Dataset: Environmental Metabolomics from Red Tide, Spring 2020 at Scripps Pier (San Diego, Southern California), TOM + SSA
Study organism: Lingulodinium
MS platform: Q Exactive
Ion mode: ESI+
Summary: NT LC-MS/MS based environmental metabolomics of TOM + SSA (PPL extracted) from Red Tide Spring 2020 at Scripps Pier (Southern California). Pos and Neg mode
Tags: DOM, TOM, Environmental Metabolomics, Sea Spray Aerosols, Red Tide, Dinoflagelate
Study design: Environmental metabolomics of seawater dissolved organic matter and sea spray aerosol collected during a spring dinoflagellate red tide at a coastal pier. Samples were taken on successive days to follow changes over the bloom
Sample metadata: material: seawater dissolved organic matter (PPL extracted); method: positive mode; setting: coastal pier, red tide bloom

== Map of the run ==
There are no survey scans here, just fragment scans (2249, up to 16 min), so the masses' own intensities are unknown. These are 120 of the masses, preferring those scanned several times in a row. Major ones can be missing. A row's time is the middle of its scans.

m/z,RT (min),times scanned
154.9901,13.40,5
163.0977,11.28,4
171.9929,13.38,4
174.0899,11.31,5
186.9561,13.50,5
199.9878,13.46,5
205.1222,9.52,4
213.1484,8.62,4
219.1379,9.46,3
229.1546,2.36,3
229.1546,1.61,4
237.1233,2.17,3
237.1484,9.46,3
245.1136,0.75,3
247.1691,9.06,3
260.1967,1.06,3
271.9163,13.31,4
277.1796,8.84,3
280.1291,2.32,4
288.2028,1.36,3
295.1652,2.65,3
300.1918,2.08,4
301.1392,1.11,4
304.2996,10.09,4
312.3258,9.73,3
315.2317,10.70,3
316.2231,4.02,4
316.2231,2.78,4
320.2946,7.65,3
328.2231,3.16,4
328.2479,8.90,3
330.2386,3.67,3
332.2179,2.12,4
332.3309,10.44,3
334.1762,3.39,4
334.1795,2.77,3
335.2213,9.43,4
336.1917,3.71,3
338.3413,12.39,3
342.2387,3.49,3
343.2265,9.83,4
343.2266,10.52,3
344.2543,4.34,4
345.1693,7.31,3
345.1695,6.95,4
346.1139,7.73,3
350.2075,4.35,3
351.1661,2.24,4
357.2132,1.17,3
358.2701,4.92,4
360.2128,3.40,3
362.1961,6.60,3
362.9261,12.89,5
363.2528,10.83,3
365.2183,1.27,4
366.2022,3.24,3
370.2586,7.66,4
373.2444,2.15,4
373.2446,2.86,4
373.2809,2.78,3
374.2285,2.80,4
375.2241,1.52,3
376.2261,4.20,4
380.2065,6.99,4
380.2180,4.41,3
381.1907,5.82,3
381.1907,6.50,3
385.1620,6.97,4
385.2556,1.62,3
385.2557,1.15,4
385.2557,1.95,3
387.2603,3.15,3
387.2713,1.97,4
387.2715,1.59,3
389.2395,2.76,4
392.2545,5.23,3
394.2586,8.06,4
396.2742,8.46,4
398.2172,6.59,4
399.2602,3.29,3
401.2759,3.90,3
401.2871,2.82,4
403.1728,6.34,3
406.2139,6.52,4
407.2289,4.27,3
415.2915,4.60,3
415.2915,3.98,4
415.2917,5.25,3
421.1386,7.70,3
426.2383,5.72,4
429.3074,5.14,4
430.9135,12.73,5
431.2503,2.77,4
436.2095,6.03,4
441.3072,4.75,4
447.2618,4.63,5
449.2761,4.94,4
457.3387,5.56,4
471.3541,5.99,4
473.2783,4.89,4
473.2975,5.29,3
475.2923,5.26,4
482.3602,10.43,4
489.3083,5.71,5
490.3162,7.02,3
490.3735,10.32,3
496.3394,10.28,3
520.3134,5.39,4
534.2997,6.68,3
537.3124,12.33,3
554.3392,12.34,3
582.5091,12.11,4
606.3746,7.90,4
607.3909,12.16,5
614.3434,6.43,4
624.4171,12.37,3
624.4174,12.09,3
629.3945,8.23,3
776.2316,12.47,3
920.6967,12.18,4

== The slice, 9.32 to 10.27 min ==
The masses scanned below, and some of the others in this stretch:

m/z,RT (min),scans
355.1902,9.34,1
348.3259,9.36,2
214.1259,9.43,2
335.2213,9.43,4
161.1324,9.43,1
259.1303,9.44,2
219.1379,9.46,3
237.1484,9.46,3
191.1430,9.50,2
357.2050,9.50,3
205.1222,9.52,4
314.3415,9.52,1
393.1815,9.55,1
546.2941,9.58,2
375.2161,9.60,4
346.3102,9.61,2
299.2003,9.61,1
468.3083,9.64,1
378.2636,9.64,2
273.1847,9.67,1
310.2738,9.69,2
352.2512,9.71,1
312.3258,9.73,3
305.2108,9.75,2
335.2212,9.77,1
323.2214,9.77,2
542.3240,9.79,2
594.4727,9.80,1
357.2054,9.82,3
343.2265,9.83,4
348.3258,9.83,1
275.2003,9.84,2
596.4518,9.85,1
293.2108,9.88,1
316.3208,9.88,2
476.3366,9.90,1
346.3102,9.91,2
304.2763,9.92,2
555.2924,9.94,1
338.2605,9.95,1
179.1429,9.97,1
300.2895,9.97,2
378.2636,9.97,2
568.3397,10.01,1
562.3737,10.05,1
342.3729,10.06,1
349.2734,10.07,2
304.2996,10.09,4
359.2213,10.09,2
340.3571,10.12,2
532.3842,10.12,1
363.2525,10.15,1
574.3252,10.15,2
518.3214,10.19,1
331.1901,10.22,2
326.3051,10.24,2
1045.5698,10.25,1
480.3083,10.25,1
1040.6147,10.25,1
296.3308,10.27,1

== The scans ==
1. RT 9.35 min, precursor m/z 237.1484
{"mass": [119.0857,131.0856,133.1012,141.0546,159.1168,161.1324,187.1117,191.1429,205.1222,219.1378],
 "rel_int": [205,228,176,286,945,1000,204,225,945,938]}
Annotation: Likely formula C14H20O3 ([M+H]+, ion C14H21O3+).
Assigned peaks: m/z 119.0857 C9H11+; m/z 131.0856 C10H11+; m/z 133.1012 C10H13+; m/z 141.0546 C7H9O3+; m/z 159.1168 C12H15+; m/z 161.1324 C12H17+; m/z 187.1117 C13H15O+; m/z 191.1429 C13H19O+; m/z 205.1222 C13H17O2+; m/z 219.1378 C14H19O2+

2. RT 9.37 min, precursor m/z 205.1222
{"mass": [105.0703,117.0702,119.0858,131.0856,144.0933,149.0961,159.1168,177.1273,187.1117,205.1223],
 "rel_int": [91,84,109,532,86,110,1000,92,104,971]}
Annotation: The ion is C13H17O2+.
Assigned peaks: m/z 105.0703 C8H9+; m/z 117.0702 C9H9+; m/z 119.0858 C9H11+; m/z 131.0856 C10H11+; m/z 149.0961 C10H13O+; m/z 159.1168 C12H15+; m/z 177.1273 C12H17O+; m/z 187.1117 C13H15O+; m/z 205.1223 C13H17O2+ precursor

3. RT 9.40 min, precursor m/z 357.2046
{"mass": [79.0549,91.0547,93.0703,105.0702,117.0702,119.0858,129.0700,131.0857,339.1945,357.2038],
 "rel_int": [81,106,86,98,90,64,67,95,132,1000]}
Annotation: Ion formula probably C20H30NaO4+. Another ion of the same compound would help confirm this.
Assigned peaks: m/z 79.0549 C6H7+; m/z 91.0547 C7H7+; m/z 93.0703 C7H9+; m/z 105.0702 C8H9+; m/z 117.0702 C9H9+; m/z 119.0858 C9H11+; m/z 129.0700 C10H9+; m/z 131.0857 C10H11+; m/z 339.1945 C20H28NaO3+; m/z 357.2038 C20H30NaO4+ precursor

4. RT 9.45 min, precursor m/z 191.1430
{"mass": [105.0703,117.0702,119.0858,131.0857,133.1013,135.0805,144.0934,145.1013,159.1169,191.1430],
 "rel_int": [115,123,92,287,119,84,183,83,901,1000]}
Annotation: The ion is C13H19O+. Class: Benzene and substituted derivatives.
Assigned peaks: m/z 105.0703 C8H9+; m/z 117.0702 C9H9+; m/z 119.0858 C9H11+; m/z 131.0857 C10H11+; m/z 133.1013 C10H13+; m/z 135.0805 C9H11O+; m/z 144.0934 C11H12+•; m/z 145.1013 C11H13+; m/z 159.1169 C12H15+; m/z 191.1430 C13H19O+ precursor

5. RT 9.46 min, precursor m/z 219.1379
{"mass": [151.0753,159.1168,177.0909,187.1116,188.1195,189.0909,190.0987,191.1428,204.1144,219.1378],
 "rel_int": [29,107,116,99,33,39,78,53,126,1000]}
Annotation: Appears at about the same time as scan 1, and together they fit one molecule, C14H20O3, as [M+H]+ there and [M+H-H2O]+ here. That would make the ion C14H19O2+.
Assigned peaks: m/z 151.0753 C9H11O2+; m/z 159.1168 C12H15+; m/z 177.0909 C11H13O2+; m/z 187.1116 C13H15O+; m/z 188.1195 C13H16O+•; m/z 189.0909 C12H13O2+; m/z 190.0987 C12H14O2+•; m/z 191.1428 C13H19O+; m/z 204.1144 C13H16O2+•; m/z 219.1378 C14H19O2+ precursor

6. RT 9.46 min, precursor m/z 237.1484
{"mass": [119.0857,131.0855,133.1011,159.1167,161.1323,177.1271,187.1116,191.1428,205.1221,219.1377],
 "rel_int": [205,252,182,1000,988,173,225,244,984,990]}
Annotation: Likely formula C14H20O3 ([M+H]+, ion C14H21O3+).
Assigned peaks: m/z 119.0857 C9H11+; m/z 131.0855 C10H11+; m/z 133.1011 C10H13+; m/z 159.1167 C12H15+; m/z 161.1323 C12H17+; m/z 177.1271 C12H17O+; m/z 187.1116 C13H15O+; m/z 191.1428 C13H19O+; m/z 205.1221 C13H17O2+; m/z 219.1377 C14H19O2+

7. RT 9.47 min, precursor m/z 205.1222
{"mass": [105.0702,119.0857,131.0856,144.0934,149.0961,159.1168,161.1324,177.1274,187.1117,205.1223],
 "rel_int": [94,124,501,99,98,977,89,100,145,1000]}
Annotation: The ion is C13H17O2+.
Assigned peaks: m/z 105.0702 C8H9+; m/z 119.0857 C9H11+; m/z 131.0856 C10H11+; m/z 144.0934 C11H12+•; m/z 149.0961 C10H13O+; m/z 159.1168 C12H15+; m/z 161.1324 C12H17+; m/z 177.1274 C12H17O+; m/z 187.1117 C13H15O+; m/z 205.1223 C13H17O2+ precursor

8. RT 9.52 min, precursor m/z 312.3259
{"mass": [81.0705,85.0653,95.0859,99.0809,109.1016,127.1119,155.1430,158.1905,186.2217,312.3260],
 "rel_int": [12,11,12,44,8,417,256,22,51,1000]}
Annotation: The ion is C20H42NO+.
Assigned peaks: m/z 99.0809 C6H11O+; m/z 127.1119 C8H15O+; m/z 155.1430 C10H19O+; m/z 158.1905 C10H24N+; m/z 186.2217 C12H28N+; m/z 312.3260 C20H42NO+ precursor

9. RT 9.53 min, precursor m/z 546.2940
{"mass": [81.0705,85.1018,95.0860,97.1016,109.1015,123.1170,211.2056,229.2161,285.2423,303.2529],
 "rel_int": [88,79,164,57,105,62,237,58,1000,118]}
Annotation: Tentatively the lipid SQMG 14:0 (C23H44O11S, [M+NH4]+).
Assigned peaks: m/z 81.0705 C6H9+; m/z 85.1018 C6H13+; m/z 95.0860 C7H11+; m/z 97.1016 C7H13+; m/z 109.1015 C8H13+; m/z 123.1170 C9H15+; m/z 211.2056 C14H27O+; m/z 229.2161 C14H29O2+; m/z 285.2423 C17H33O3+; m/z 303.2529 C17H35O4+

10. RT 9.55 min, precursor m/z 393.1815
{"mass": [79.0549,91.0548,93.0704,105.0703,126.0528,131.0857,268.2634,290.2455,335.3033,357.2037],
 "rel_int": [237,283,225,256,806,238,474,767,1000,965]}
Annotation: By mass alone: 131.0857 C10H11+, 105.0703 C8H9+, 93.0704 C7H9+, 91.0548 C7H7+.

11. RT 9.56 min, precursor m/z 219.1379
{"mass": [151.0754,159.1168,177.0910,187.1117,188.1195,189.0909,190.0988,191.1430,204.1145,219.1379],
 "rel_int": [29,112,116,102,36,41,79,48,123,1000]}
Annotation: This mass peaks at the same time as that of scan 1, and the two masses fit one molecule, C14H20O3, as [M+H]+ there and [M+H-H2O]+ here. The ion is then C14H19O2+.
Assigned peaks: m/z 151.0754 C9H11O2+; m/z 159.1168 C12H15+; m/z 177.0910 C11H13O2+; m/z 187.1117 C13H15O+; m/z 188.1195 C13H16O+•; m/z 189.0909 C12H13O2+; m/z 190.0988 C12H14O2+•; m/z 191.1430 C13H19O+; m/z 204.1145 C13H16O2+•; m/z 219.1379 C14H19O2+ precursor

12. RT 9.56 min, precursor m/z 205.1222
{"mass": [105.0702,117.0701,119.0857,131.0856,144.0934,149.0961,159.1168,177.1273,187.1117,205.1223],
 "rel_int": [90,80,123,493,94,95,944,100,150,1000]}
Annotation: The ion is C13H17O2+.
Assigned peaks: m/z 105.0702 C8H9+; m/z 117.0701 C9H9+; m/z 119.0857 C9H11+; m/z 131.0856 C10H11+; m/z 149.0961 C10H13O+; m/z 159.1168 C12H15+; m/z 177.1273 C12H17O+; m/z 187.1117 C13H15O+; m/z 205.1223 C13H17O2+ precursor

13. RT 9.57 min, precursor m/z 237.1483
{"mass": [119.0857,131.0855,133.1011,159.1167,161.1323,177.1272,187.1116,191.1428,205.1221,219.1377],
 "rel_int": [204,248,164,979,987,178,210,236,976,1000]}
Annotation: Likely formula C14H20O3 ([M+H]+, ion C14H21O3+).
Assigned peaks: m/z 119.0857 C9H11+; m/z 131.0855 C10H11+; m/z 133.1011 C10H13+; m/z 159.1167 C12H15+; m/z 161.1323 C12H17+; m/z 177.1272 C12H17O+; m/z 187.1116 C13H15O+; m/z 191.1428 C13H19O+; m/z 205.1221 C13H17O2+; m/z 219.1377 C14H19O2+

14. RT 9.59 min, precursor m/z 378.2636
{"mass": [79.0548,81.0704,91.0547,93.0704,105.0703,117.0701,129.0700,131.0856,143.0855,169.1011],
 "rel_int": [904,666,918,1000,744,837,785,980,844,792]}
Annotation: Likely formula C22H32O4 ([M+NH4]+, ion C22H36NO4+).
Possible structures for C22H32O4 [M+NH4]+ (probability): Iloprost, CC#CCC(C)C(O)C=CC1C(O)CC2CC(=CCCCC(=O)O)CC21 (0.48); other (0.52)
Assigned peaks: m/z 79.0548 C6H7+; m/z 81.0704 C6H9+; m/z 91.0547 C7H7+; m/z 93.0704 C7H9+; m/z 105.0703 C8H9+; m/z 117.0701 C9H9+; m/z 129.0700 C10H9+; m/z 131.0856 C10H11+; m/z 143.0855 C11H11+; m/z 169.1011 C13H13+

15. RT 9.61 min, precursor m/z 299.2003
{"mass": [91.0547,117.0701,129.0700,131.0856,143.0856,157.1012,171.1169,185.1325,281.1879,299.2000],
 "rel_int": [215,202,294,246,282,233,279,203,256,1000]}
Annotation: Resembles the [M+H-H2O]+ spectrum of FA 20:5;O (m/z 301.2162); the precursor differs by -H2. Ion formula C20H27O2+. The formula is firmer than the structure.
Assigned peaks: m/z 91.0547 C7H7+; m/z 117.0701 C9H9+; m/z 129.0700 C10H9+; m/z 131.0856 C10H11+; m/z 143.0856 C11H11+; m/z 157.1012 C12H13+; m/z 171.1169 C13H15+; m/z 185.1325 C14H17+; m/z 299.2000 C20H27O2+ precursor

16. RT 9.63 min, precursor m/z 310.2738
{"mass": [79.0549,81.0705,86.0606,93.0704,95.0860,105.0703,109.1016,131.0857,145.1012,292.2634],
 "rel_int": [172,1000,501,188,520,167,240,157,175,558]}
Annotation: The ion is C19H36NO2+.
Assigned peaks: m/z 79.0549 C6H7+; m/z 81.0705 C6H9+; m/z 86.0606 C4H8NO+; m/z 93.0704 C7H9+; m/z 95.0860 C7H11+; m/z 105.0703 C8H9+; m/z 109.1016 C8H13+; m/z 131.0857 C10H11+; m/z 145.1012 C11H13+; m/z 292.2634 C19H34NO+

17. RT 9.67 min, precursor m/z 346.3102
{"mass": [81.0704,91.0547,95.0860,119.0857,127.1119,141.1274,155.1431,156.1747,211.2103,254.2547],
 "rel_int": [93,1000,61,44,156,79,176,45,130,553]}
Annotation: Likely formula C23H40NO ([M]+, ion C23H40NO+).
Possible structures for C23H40NO [M]+ (probability): CC(=O)CCCCCCCCCCCC[N+](C)(C)Cc1ccccc1 (0.06); CCCCCCCCCCCC(=O)CC[N+](C)(C)Cc1ccccc1 (in silico) (0.04); CCCCCCCCC(=O)CCCCC[N+](C)(C)Cc1ccccc1 (in silico) (0.03); other (0.87)
Assigned peaks: m/z 81.0704 C6H9+; m/z 91.0547 C7H7+; m/z 95.0860 C7H11+; m/z 119.0857 C9H11+; m/z 127.1119 C8H15O+; m/z 141.1274 C9H17O+; m/z 155.1431 C10H19O+; m/z 156.1747 C10H22N+

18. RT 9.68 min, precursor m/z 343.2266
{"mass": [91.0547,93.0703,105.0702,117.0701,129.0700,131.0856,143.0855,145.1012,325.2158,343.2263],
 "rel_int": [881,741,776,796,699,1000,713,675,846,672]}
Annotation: The ion is C22H31O3+.
Assigned peaks: m/z 91.0547 C7H7+; m/z 93.0703 C7H9+; m/z 105.0702 C8H9+; m/z 117.0701 C9H9+; m/z 129.0700 C10H9+; m/z 131.0856 C10H11+; m/z 143.0855 C11H11+; m/z 145.1012 C11H13+; m/z 325.2158 C22H29O2+; m/z 343.2263 C22H31O3+ precursor

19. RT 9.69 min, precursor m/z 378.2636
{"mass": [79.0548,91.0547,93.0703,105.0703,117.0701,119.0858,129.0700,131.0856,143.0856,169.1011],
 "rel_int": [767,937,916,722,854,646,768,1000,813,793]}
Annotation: Likely formula C22H32O4 ([M+NH4]+, ion C22H36NO4+).
Possible structures for C22H32O4 [M+NH4]+ (probability): Iloprost, CC#CCC(C)C(O)C=CC1C(O)CC2CC(=CCCCC(=O)O)CC21 (0.47); other (0.53)
Assigned peaks: m/z 79.0548 C6H7+; m/z 91.0547 C7H7+; m/z 93.0703 C7H9+; m/z 105.0703 C8H9+; m/z 117.0701 C9H9+; m/z 119.0858 C9H11+; m/z 129.0700 C10H9+; m/z 131.0856 C10H11+; m/z 143.0856 C11H11+; m/z 169.1011 C13H13+

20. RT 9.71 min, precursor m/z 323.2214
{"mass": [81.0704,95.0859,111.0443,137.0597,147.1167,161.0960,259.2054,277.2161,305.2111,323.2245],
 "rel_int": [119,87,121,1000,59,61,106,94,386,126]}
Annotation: Likely formula C19H30O4 ([M+H]+, ion C19H31O4+).
Assigned peaks: m/z 81.0704 C6H9+; m/z 95.0859 C7H11+; m/z 111.0443 C6H7O2+; m/z 137.0597 C8H9O2+; m/z 147.1167 C11H15+; m/z 161.0960 C11H13O+; m/z 259.2054 C18H27O+; m/z 277.2161 C18H29O2+; m/z 305.2111 C19H29O3+; m/z 323.2245 C19H31O4+ precursor

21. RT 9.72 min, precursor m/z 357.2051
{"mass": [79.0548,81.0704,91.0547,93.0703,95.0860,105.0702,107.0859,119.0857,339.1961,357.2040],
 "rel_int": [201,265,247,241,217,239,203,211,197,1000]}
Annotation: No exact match. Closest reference: Bufalin, CC12CCC(O)CC1CCC1C2CCC2(C)C(c3ccc(=O)oc3)CCC12O ([M+H]+ 387.2530), shifted by -30.0470 (-C2H6). That gives C22H28O4 ([M+H]+). The formula is firmer than the structure.
Assigned peaks: m/z 79.0548 C6H7+; m/z 81.0704 C6H9+; m/z 91.0547 C7H7+; m/z 93.0703 C7H9+; m/z 95.0860 C7H11+; m/z 105.0702 C8H9+; m/z 107.0859 C8H11+; m/z 119.0857 C9H11+; m/z 339.1961 C22H27O3+; m/z 357.2040 C22H29O4+ precursor

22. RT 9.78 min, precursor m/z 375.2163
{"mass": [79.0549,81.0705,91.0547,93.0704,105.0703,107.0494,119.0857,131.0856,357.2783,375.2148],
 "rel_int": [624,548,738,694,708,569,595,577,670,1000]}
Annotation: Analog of Bufarenogin (CC12CCC(O)CC1CCC1C2C(=O)C(O)C2(C)C(c3ccc(=O)oc3)CCC12O); mass difference -42.0106, -C2H2O. That gives C22H30O5 ([M+H]+). The scaffold is a hypothesis.
Assigned peaks: m/z 79.0549 C6H7+; m/z 81.0705 C6H9+; m/z 91.0547 C7H7+; m/z 93.0704 C7H9+; m/z 105.0703 C8H9+; m/z 107.0494 C7H7O+; m/z 119.0857 C9H11+; m/z 131.0856 C10H11+; m/z 375.2148 C22H31O5+ precursor

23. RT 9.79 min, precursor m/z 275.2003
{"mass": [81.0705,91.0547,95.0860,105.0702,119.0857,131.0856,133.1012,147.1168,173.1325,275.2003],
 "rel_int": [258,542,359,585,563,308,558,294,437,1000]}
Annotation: The ion is C18H27O2+. Class: Fatty Acyls.
Assigned peaks: m/z 81.0705 C6H9+; m/z 91.0547 C7H7+; m/z 95.0860 C7H11+; m/z 105.0702 C8H9+; m/z 119.0857 C9H11+; m/z 131.0856 C10H11+; m/z 133.1012 C10H13+; m/z 147.1168 C11H15+; m/z 173.1325 C13H17+; m/z 275.2003 C18H27O2+ precursor

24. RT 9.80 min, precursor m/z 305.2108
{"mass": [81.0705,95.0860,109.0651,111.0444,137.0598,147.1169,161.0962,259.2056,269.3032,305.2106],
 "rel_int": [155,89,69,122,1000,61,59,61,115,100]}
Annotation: Appears at about the same time as scan 20, and the two masses fit one molecule, C19H30O4, as [M+H]+ there and [M+H-H2O]+ here. So this ion is probably C19H29O3+.
Assigned peaks: m/z 81.0705 C6H9+; m/z 95.0860 C7H11+; m/z 109.0651 C7H9O+; m/z 111.0444 C6H7O2+; m/z 137.0598 C8H9O2+; m/z 147.1169 C11H15+; m/z 161.0962 C11H13O+; m/z 259.2056 C18H27O+; m/z 305.2106 C19H29O3+ precursor

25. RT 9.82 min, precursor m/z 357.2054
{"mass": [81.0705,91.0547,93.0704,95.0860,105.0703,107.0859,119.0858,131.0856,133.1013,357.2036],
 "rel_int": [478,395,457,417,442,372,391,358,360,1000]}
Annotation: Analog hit: Bufalin | CC12CCC(O)CC1CCC1C2CCC2(C)C(c3ccc(=O)oc3)CCC12O | [M+H]+ | delta -30.0470 | -C2H6. So [M+H]+ of C22H28O4. The scaffold is a hypothesis.
Assigned peaks: m/z 81.0705 C6H9+; m/z 91.0547 C7H7+; m/z 93.0704 C7H9+; m/z 95.0860 C7H11+; m/z 105.0703 C8H9+; m/z 107.0859 C8H11+; m/z 119.0858 C9H11+; m/z 131.0856 C10H11+; m/z 133.1013 C10H13+; m/z 357.2036 C22H29O4+ precursor

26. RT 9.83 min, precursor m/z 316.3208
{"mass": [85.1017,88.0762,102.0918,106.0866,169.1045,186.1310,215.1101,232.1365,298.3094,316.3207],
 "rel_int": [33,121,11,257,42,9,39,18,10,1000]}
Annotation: The ion is C19H42NO2+.
Assigned peaks: m/z 85.1017 C6H13+; m/z 316.3207 C19H42NO2+ precursor

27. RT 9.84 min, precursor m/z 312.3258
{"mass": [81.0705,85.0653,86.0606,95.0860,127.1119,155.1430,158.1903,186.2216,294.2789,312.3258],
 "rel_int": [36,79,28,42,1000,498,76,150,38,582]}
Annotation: The ion is C20H42NO+.
Assigned peaks: m/z 85.0653 C5H9O+; m/z 95.0860 C7H11+; m/z 127.1119 C8H15O+; m/z 155.1430 C10H19O+; m/z 158.1903 C10H24N+; m/z 186.2216 C12H28N+; m/z 312.3258 C20H42NO+ precursor

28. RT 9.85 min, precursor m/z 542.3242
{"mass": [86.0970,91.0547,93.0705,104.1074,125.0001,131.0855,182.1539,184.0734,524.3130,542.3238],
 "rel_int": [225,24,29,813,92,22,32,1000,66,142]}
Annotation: LPC 20:5, C28H48NO7P, [M+H]+; lysophosphatidylcholine by its class-specific fragments.
Assigned peaks: m/z 86.0970 C5H12N+; m/z 104.1074 C5H14NO+; m/z 125.0001 C2H6O4P+; m/z 184.0734 C5H15NO4P+; m/z 524.3130 C28H47NO6P+; m/z 542.3238 C28H49NO7P+ precursor

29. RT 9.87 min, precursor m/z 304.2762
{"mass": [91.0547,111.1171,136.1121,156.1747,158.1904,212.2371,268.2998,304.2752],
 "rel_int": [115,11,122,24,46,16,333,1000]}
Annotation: Ranked ion formulas (unconfirmed): C18H39ClN+ 0.12. Mass differences fit HCl to 268.2998. By mass alone: 158.1904 C10H24N+, 156.1747 C10H22N+, 136.1121 C9H14N+, 91.0547 C7H7+.

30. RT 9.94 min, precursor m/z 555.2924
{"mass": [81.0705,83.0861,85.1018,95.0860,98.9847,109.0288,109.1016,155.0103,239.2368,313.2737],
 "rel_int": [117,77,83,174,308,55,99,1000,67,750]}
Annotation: Likely the lipid LPI 16:0 (C25H49O12P, [M+H-H2O]+).
Assigned peaks: m/z 81.0705 C6H9+; m/z 83.0861 C6H11+; m/z 85.1018 C6H13+; m/z 95.0860 C7H11+; m/z 98.9847 H4O4P+; m/z 109.0288 C6H5O2+; m/z 109.1016 C8H13+; m/z 155.0103 C3H8O5P+; m/z 239.2368 C16H31O+; m/z 313.2737 C19H37O3+

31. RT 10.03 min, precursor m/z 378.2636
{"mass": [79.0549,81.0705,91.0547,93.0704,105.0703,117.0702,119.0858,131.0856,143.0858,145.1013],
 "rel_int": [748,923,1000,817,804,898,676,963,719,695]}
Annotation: Likely formula C22H32O4 ([M+NH4]+, ion C22H36NO4+).
Possible structures for C22H32O4 [M+NH4]+ (probability): Iloprost, CC#CCC(C)C(O)C=CC1C(O)CC2CC(=CCCCC(=O)O)CC21 (0.48); other (0.52)
Assigned peaks: m/z 79.0549 C6H7+; m/z 81.0705 C6H9+; m/z 91.0547 C7H7+; m/z 93.0704 C7H9+; m/z 105.0703 C8H9+; m/z 117.0702 C9H9+; m/z 119.0858 C9H11+; m/z 131.0856 C10H11+; m/z 143.0858 C11H11+; m/z 145.1013 C11H13+

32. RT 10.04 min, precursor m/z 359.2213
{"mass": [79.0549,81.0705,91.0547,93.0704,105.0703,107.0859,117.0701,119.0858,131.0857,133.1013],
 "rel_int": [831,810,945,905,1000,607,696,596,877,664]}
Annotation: Likely formula C22H30O4 ([M+H]+, ion C22H31O4+).
Possible structures for C22H30O4 [M+H]+ (probability): Canrenoic acid, CC12CCC(=O)C=C1C=CC1C2CCC2(C)C1CCC2(O)CCC(=O)O (0.24); 13-epi-13-J4-NeuroP, CCC1C(=O)C=CC1C=CC(O)CC=CCC=CCC=CCCC(=O)O (0.04); other (0.72)
Assigned peaks: m/z 79.0549 C6H7+; m/z 81.0705 C6H9+; m/z 91.0547 C7H7+; m/z 93.0704 C7H9+; m/z 105.0703 C8H9+; m/z 107.0859 C8H11+; m/z 117.0701 C9H9+; m/z 119.0858 C9H11+; m/z 131.0857 C10H11+; m/z 133.1013 C10H13+

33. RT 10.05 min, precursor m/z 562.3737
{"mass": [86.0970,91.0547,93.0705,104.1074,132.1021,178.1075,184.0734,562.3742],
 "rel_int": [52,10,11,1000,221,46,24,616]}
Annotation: Ion formula probably C32H52NO7+. Class: Glycerolipids.
Assigned peaks: m/z 86.0970 C5H12N+; m/z 104.1074 C5H14NO+; m/z 132.1021 C6H14NO2+; m/z 178.1075 C7H16NO4+; m/z 562.3742 C32H52NO7+ precursor

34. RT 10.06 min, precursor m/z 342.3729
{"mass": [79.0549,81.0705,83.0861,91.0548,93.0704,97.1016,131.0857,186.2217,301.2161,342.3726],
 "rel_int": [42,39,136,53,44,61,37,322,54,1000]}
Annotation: Ion formula probably C22H48NO+.
Assigned peaks: m/z 81.0705 C6H9+; m/z 83.0861 C6H11+; m/z 97.1016 C7H13+; m/z 186.2217 C12H28N+; m/z 342.3726 C22H48NO+ precursor

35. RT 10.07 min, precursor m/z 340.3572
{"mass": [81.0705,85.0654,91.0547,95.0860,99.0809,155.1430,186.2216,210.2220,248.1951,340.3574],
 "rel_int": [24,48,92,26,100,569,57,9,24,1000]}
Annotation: The ion is C22H46NO+.
Assigned peaks: m/z 81.0705 C6H9+; m/z 85.0654 C5H9O+; m/z 95.0860 C7H11+; m/z 99.0809 C6H11O+; m/z 155.1430 C10H19O+; m/z 186.2216 C12H28N+; m/z 340.3574 C22H46NO+ precursor

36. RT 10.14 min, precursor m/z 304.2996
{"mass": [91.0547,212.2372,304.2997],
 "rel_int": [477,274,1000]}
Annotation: Benzododecinium, CCCCCCCCCCCC[N+](C)(C)Cc1ccccc1 or a close isomer (C21H38N, [M]+). Class: Benzene and substituted derivatives.
Assigned peaks: m/z 91.0547 C7H7+; m/z 212.2372 C14H30N+; m/z 304.2997 C21H38N+ precursor

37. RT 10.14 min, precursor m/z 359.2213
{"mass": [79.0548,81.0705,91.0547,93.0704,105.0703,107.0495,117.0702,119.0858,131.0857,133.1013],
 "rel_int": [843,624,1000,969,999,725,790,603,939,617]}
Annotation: Likely formula C22H30O4 ([M+H]+, ion C22H31O4+).
Possible structures for C22H30O4 [M+H]+ (probability): Canrenoic acid, CC12CCC(=O)C=C1C=CC1C2CCC2(C)C1CCC2(O)CCC(=O)O (0.24); 13-epi-13-J4-NeuroP, CCC1C(=O)C=CC1C=CC(O)CC=CCC=CCC=CCCC(=O)O (0.04); other (0.72)
Assigned peaks: m/z 79.0548 C6H7+; m/z 81.0705 C6H9+; m/z 91.0547 C7H7+; m/z 93.0704 C7H9+; m/z 105.0703 C8H9+; m/z 107.0495 C7H7O+; m/z 117.0702 C9H9+; m/z 119.0858 C9H11+; m/z 131.0857 C10H11+; m/z 133.1013 C10H13+

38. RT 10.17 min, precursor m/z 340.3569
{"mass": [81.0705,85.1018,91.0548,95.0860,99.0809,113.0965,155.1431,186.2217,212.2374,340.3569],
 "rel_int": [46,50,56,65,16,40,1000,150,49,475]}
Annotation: The ion is C22H46NO+.
Assigned peaks: m/z 81.0705 C6H9+; m/z 85.1018 C6H13+; m/z 95.0860 C7H11+; m/z 155.1431 C10H19O+; m/z 186.2217 C12H28N+; m/z 212.2374 C14H30N+; m/z 340.3569 C22H46NO+ precursor

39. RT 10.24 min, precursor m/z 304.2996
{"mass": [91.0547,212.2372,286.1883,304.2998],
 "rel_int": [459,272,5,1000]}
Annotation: The ion is C21H38N+. Class: Benzene and substituted derivatives.
Assigned peaks: m/z 91.0547 C7H7+; m/z 212.2372 C14H30N+; m/z 304.2998 C21H38N+ precursor

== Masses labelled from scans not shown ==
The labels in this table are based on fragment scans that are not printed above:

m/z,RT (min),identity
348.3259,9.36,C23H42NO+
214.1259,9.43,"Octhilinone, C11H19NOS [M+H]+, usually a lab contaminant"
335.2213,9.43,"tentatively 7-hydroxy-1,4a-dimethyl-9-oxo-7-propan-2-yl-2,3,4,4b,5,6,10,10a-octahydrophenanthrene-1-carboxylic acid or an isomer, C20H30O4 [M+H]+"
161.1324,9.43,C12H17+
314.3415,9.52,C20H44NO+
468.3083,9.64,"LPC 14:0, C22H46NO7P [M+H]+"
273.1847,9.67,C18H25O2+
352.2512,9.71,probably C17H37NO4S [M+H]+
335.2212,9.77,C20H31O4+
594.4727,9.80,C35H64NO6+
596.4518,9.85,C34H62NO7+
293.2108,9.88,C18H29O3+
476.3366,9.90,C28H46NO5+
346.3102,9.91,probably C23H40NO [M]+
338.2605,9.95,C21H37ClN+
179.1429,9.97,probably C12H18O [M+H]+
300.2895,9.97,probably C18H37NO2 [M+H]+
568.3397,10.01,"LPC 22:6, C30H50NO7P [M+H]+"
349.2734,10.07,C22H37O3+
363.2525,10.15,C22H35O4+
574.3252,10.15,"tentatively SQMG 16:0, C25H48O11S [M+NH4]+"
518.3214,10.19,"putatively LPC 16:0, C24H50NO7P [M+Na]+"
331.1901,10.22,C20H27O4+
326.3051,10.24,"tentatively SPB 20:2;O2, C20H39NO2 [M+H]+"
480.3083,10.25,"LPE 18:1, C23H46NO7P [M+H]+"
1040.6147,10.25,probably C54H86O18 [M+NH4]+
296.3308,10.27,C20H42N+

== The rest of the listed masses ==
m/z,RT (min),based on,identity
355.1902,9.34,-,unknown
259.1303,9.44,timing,probably [M+Na]+ of the molecule that gives 237.1484 (C14H20O3)
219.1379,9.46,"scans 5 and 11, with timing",probably [M+H-H2O]+ of the molecule that gives 237.1484 (C14H20O3)
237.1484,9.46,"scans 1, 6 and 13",probably C14H20O3 [M+H]+
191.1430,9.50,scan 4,C13H19O+
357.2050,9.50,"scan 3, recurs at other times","tentatively C20H30NaO4+ (perhaps background, or a peak's tail)"
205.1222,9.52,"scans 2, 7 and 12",C13H17O2+
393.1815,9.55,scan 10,unknown
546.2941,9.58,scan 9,"tentatively SQMG 14:0, C23H44O11S [M+NH4]+"
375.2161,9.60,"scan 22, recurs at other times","probably C22H30O5 [M+H]+ (perhaps background, or a peak's tail)"
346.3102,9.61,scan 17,probably C23H40NO [M]+
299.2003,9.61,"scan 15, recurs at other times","C20H27O2+ (perhaps background, or a peak's tail)"
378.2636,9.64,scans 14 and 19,probably C22H32O4 [M+NH4]+
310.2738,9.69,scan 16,C19H36NO2+
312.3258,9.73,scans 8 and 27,C20H42NO+
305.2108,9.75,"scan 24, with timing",probably [M+H-H2O]+ of the molecule that gives 323.2214 (C19H30O4)
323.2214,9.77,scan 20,probably C19H30O4 [M+H]+
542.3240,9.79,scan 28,"LPC 20:5, C28H48NO7P [M+H]+"
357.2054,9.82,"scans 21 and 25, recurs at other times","probably C22H28O4 [M+H]+ (perhaps background, or a peak's tail)"
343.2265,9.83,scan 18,C22H31O3+
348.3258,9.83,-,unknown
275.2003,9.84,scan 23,C18H27O2+
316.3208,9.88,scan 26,C19H42NO2+
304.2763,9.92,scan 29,unknown
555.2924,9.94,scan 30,"likely LPI 16:0, C25H49O12P [M+H-H2O]+"
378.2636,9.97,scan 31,probably C22H32O4 [M+NH4]+
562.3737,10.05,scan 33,tentatively C32H52NO7+
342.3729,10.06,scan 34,tentatively C22H48NO+
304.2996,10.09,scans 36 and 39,"Benzododecinium or an isomer, C21H38N [M]+, usually a lab contaminant"
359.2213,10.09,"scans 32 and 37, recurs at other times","probably C22H30O4 [M+H]+ (perhaps background, or a peak's tail)"
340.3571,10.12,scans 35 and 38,C22H46NO+
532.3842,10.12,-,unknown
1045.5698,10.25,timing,probably [M+Na]+ of the molecule that gives 1040.6147 (C54H86O18)

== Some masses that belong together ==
- At 9.46 min, 3 masses probably come from one molecule, C14H20O3: 237.1484 [M+H]+, 259.1303 [M+Na]+ and 219.1379 [M+H-H2O]+.
- At 9.77 min, 2 masses probably come from one molecule, C19H30O4: 323.2214 [M+H]+ and 305.2108 [M+H-H2O]+.
- At 10.25 min, 2 masses probably come from one molecule, C54H86O18: 1040.6147 [M+NH4]+ and 1045.5698 [M+Na]+.